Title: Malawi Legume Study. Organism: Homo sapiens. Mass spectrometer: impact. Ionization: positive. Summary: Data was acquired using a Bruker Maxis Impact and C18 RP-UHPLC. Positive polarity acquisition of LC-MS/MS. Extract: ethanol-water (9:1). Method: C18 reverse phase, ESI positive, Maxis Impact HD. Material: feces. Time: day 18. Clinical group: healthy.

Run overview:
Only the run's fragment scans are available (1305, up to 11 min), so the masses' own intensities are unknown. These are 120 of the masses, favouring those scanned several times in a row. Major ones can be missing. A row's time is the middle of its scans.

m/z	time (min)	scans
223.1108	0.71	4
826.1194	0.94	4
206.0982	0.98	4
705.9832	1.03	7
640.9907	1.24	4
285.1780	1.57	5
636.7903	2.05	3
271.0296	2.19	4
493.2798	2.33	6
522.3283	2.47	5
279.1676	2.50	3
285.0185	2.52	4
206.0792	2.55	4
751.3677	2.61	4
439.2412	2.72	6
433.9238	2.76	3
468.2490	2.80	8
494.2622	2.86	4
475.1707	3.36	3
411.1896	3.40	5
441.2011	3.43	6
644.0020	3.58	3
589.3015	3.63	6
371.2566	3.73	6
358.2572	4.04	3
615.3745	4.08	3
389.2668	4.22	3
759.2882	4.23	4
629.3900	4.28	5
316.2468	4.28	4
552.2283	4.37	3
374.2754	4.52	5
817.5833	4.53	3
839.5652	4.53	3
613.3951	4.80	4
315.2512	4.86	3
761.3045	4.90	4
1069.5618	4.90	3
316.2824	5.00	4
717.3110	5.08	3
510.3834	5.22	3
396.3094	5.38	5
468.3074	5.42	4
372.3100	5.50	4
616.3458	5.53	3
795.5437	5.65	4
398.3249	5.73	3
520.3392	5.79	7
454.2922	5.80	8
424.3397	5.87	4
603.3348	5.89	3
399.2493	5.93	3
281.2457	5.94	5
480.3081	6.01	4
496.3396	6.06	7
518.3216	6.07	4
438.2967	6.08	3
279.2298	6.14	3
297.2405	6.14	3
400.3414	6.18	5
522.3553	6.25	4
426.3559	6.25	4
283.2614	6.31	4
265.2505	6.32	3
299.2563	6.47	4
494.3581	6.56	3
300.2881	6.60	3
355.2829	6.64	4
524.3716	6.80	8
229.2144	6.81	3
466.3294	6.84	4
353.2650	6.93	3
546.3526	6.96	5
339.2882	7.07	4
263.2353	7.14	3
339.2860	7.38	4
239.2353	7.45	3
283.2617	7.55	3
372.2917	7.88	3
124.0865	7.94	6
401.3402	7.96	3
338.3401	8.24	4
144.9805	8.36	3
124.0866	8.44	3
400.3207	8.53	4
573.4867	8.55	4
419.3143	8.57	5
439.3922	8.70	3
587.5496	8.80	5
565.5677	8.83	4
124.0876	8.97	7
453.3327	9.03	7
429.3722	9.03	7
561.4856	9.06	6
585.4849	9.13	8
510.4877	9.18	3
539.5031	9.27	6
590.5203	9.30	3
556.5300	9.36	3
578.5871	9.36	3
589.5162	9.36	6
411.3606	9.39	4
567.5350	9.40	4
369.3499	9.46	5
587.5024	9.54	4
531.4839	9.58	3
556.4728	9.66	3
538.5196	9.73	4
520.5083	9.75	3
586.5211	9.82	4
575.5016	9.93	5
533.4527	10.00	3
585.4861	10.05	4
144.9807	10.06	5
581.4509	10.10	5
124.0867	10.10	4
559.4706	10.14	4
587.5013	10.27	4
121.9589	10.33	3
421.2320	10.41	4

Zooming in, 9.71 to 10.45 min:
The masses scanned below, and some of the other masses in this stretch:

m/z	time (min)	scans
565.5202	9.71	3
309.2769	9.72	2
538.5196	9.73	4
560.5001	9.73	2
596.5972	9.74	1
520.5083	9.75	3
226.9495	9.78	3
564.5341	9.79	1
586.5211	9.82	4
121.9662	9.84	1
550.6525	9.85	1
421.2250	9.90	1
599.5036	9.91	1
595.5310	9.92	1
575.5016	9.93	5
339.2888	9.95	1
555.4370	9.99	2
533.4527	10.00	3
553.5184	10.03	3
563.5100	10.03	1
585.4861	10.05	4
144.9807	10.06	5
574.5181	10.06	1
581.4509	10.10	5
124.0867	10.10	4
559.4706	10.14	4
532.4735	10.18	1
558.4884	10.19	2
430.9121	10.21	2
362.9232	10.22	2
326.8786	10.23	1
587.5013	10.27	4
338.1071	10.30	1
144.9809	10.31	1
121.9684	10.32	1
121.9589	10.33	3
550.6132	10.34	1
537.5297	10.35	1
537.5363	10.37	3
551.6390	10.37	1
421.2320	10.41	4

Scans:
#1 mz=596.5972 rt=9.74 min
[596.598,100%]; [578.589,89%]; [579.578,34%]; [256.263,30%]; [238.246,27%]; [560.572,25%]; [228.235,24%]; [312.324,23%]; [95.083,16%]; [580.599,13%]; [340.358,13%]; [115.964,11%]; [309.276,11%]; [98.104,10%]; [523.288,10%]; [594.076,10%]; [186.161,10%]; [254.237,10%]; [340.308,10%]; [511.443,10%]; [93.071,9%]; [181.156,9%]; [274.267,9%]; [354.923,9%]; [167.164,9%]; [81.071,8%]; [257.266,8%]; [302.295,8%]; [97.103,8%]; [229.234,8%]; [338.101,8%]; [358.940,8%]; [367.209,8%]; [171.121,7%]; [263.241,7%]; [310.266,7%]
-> Likely the lipid Cer 38:0;O2 (C38H77NO3, [M+H]+).

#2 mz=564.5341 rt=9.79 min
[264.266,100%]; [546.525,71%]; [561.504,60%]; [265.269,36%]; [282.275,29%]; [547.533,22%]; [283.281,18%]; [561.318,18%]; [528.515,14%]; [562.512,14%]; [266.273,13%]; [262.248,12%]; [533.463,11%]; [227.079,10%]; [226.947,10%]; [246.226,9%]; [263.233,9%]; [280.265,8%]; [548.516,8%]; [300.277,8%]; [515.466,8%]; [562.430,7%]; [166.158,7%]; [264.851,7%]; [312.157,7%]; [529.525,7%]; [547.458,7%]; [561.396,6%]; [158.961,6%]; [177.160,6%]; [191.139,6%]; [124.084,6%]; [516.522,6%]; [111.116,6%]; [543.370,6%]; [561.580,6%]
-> Composition C36H70NO3+; not identified further. A better scan would help confirm this. Much of the strong signal is not assigned to this ion.

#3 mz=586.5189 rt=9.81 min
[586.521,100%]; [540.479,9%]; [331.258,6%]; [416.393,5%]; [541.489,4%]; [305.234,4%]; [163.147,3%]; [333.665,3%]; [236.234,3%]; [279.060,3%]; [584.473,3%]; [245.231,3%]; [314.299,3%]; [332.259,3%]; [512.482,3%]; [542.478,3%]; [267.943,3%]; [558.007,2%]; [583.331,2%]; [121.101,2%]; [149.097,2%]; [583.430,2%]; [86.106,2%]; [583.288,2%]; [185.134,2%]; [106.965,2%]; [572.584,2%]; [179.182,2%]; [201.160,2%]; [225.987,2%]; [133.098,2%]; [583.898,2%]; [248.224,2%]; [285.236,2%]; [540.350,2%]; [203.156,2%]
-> Small ions: 163.147 C12H19+, 149.097 C10H13O+, 121.101 C9H13+.

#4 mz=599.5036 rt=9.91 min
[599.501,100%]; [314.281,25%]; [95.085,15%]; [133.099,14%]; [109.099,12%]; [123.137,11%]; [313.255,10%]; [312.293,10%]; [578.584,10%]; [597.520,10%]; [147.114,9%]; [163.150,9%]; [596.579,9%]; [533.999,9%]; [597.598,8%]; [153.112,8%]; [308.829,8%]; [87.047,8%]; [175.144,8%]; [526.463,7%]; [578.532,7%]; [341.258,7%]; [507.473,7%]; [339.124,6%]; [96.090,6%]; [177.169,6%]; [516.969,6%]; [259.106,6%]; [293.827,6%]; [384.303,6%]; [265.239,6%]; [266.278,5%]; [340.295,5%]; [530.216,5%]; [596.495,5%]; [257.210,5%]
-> Tentative composition C39H67O4+.

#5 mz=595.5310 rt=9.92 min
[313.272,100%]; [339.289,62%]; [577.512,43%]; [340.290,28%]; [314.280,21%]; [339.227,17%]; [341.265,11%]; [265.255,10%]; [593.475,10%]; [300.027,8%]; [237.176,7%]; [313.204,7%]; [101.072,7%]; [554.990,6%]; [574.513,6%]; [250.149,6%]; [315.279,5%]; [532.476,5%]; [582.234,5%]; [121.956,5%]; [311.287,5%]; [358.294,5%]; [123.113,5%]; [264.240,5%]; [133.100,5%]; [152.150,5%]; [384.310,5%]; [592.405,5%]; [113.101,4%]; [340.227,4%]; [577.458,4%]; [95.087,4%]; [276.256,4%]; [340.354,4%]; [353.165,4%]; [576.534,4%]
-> Likely formula C37H70O5 ([M+H]+, ion C37H71O5+). (p = 0.98). Class: Glycerolipids.
Annotated peaks:
- m/z 133.100 C10H13+
- m/z 313.272 C19H37O3+
- m/z 339.289 C21H39O3+
- m/z 341.265 C20H37O4+

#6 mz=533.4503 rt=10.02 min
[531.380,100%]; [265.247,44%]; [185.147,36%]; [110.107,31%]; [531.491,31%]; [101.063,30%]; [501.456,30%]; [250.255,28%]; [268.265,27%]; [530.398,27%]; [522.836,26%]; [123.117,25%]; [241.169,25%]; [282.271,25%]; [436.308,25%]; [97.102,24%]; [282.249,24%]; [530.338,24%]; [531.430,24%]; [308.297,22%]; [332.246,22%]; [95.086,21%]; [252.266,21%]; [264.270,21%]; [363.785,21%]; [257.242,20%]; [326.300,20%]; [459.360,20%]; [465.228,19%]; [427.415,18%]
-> Small ions: 123.117 C9H15+, 97.102 C7H13+, 95.086 C7H11+.

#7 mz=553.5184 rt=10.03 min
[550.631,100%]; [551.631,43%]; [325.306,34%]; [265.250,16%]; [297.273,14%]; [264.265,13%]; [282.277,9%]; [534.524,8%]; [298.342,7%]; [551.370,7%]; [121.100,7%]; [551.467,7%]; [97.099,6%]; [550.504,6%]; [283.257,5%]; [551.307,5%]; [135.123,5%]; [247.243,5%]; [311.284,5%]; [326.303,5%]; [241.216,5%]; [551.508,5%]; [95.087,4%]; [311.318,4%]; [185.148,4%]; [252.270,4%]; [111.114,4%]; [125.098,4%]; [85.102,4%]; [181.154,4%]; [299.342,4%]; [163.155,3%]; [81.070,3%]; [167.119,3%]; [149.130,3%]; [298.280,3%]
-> Tentative composition C35H69O4+. Much of the strong signal is not assigned to this ion.

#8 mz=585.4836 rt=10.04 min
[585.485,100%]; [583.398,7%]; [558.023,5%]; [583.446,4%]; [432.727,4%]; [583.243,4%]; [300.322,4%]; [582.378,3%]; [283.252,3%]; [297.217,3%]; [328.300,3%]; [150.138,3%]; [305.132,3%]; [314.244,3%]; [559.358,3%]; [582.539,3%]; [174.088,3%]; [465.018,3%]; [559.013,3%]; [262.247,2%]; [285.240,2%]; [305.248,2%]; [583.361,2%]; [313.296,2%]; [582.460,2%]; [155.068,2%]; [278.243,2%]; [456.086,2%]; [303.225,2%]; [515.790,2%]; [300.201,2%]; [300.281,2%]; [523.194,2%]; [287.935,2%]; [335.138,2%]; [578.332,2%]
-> Tentative composition C36H66NaO4+. A better scan would help confirm this.

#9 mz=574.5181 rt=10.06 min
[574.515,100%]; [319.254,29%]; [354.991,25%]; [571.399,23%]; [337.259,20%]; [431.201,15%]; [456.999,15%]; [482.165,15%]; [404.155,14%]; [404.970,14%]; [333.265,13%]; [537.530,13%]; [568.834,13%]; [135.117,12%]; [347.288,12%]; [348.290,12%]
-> Composition C35H69NNaO3+; not identified further. This ion alone may not settle the call.

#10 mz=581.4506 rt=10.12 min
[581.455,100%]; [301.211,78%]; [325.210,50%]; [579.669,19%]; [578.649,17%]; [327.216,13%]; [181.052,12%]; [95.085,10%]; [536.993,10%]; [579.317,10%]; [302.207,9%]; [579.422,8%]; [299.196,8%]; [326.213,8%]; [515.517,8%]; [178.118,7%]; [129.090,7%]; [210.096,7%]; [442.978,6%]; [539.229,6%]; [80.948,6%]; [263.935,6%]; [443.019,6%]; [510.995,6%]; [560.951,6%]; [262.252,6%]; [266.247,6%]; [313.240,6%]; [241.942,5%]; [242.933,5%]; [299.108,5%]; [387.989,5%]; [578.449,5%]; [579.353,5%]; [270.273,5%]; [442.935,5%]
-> Tentative composition C36H62NaO4+. A better scan would help confirm this.

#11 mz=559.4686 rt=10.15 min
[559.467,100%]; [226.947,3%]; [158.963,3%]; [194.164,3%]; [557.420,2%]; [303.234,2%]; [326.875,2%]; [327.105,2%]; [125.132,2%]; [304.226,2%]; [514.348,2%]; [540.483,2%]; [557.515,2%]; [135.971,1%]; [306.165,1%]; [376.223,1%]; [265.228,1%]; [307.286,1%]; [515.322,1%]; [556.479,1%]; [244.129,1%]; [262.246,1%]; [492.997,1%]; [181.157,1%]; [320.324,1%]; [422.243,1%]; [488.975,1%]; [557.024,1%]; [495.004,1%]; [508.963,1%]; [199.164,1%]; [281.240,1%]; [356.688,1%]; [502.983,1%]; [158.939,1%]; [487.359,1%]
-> Tentative composition C36H63O4+. A better scan would help confirm this.

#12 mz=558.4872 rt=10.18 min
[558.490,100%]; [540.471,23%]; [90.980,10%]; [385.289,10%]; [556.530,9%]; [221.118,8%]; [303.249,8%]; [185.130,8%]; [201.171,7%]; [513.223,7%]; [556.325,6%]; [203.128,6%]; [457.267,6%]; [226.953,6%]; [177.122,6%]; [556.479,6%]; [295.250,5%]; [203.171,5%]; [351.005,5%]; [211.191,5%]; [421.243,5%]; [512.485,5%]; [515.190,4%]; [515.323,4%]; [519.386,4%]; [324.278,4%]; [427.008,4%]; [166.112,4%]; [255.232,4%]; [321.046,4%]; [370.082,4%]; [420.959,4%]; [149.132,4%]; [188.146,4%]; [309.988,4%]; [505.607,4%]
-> Tentative composition C36H64NO3+.

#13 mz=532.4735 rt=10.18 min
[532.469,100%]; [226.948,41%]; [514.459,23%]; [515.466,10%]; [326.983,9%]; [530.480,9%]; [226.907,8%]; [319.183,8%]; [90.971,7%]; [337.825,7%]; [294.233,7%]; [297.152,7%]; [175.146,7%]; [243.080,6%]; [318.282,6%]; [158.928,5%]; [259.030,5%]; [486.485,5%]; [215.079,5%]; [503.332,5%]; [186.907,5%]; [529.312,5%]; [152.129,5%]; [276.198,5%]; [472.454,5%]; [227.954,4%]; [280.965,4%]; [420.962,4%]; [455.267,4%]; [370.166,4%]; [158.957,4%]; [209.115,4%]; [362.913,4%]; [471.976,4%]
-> Tentative composition C34H62NO3+.

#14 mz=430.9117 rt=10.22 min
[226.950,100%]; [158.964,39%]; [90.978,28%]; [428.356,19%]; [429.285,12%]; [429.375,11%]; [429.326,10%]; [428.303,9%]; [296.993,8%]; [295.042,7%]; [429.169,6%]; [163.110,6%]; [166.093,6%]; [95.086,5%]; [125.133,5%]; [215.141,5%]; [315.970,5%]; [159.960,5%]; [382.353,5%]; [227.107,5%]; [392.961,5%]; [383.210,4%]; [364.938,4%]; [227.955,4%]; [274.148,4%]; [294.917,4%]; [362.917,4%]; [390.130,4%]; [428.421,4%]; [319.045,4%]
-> Reads as salt cluster ion. A better scan would help confirm this. (p = 0.72)

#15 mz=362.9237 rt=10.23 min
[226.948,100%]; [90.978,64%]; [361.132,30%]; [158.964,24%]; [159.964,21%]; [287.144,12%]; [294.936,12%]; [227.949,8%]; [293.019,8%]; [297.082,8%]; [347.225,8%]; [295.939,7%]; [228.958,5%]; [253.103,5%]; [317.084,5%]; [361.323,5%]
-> Reads as salt cluster ion. (p = 0.80)

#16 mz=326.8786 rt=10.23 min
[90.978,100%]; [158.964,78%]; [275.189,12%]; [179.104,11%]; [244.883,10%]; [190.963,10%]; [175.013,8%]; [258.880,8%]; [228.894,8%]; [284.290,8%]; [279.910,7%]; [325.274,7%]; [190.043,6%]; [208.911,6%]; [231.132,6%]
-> Reads as inorganic or metal-containing ion. (p = 0.80)

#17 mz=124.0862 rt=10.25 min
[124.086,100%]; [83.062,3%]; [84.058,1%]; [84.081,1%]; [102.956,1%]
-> Tentative composition C6H10N3+.

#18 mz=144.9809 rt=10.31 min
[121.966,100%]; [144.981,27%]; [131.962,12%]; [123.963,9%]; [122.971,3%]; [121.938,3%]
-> Reads as inorganic or metal-containing ion. (p = 0.80)

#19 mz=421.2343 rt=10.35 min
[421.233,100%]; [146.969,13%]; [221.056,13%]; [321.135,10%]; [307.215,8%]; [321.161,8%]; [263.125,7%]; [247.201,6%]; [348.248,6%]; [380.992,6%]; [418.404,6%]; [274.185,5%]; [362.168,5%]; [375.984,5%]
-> Tentative composition C18H39NaO7P+.

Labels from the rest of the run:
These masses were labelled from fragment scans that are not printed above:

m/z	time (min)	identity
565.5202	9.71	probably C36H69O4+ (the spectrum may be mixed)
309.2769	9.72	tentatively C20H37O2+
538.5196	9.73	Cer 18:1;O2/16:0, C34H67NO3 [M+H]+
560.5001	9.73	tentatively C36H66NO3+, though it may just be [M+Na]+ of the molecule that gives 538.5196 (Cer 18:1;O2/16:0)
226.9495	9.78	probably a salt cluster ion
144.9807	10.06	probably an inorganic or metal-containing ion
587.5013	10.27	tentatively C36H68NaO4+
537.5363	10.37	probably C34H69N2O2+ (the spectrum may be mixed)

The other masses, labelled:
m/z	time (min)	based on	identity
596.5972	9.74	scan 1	likely Cer 38:0;O2, C38H77NO3 [M+H]+
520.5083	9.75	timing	probably [M+H-H2O]+ of the molecule that gives 538.5196 (Cer 18:1;O2/16:0)
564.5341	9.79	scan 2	probably C36H70NO3+ (the spectrum may be mixed)
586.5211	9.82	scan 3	unassigned
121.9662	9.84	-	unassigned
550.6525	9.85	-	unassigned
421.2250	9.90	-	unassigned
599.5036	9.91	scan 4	tentatively C39H67O4+
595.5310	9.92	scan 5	probably C37H70O5 [M+H]+
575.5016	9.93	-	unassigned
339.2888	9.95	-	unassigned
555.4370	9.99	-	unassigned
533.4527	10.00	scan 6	unassigned
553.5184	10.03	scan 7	tentatively C35H69O4+ (the spectrum may be mixed)
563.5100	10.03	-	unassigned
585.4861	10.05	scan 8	tentatively C36H66NaO4+
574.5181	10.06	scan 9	probably C35H69NNaO3+
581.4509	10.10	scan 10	tentatively C36H62NaO4+
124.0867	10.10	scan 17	tentatively C6H10N3+
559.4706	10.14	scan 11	tentatively C36H63O4+
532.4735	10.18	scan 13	tentatively C34H62NO3+
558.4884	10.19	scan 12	tentatively C36H64NO3+
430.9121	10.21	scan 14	probably a salt cluster ion
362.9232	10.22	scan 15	probably a salt cluster ion
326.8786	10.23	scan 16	probably an inorganic or metal-containing ion
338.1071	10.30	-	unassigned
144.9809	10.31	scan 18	probably an inorganic or metal-containing ion
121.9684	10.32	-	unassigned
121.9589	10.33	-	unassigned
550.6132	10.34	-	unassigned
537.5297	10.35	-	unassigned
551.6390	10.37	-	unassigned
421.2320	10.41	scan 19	tentatively C18H39NaO7P+

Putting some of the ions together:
- At 9.73 min, 2 masses probably come from one molecule, Cer 18:1;O2/16:0 (C34H67NO3): 538.5196 [M+H]+ and 520.5083 [M+H-H2O]+.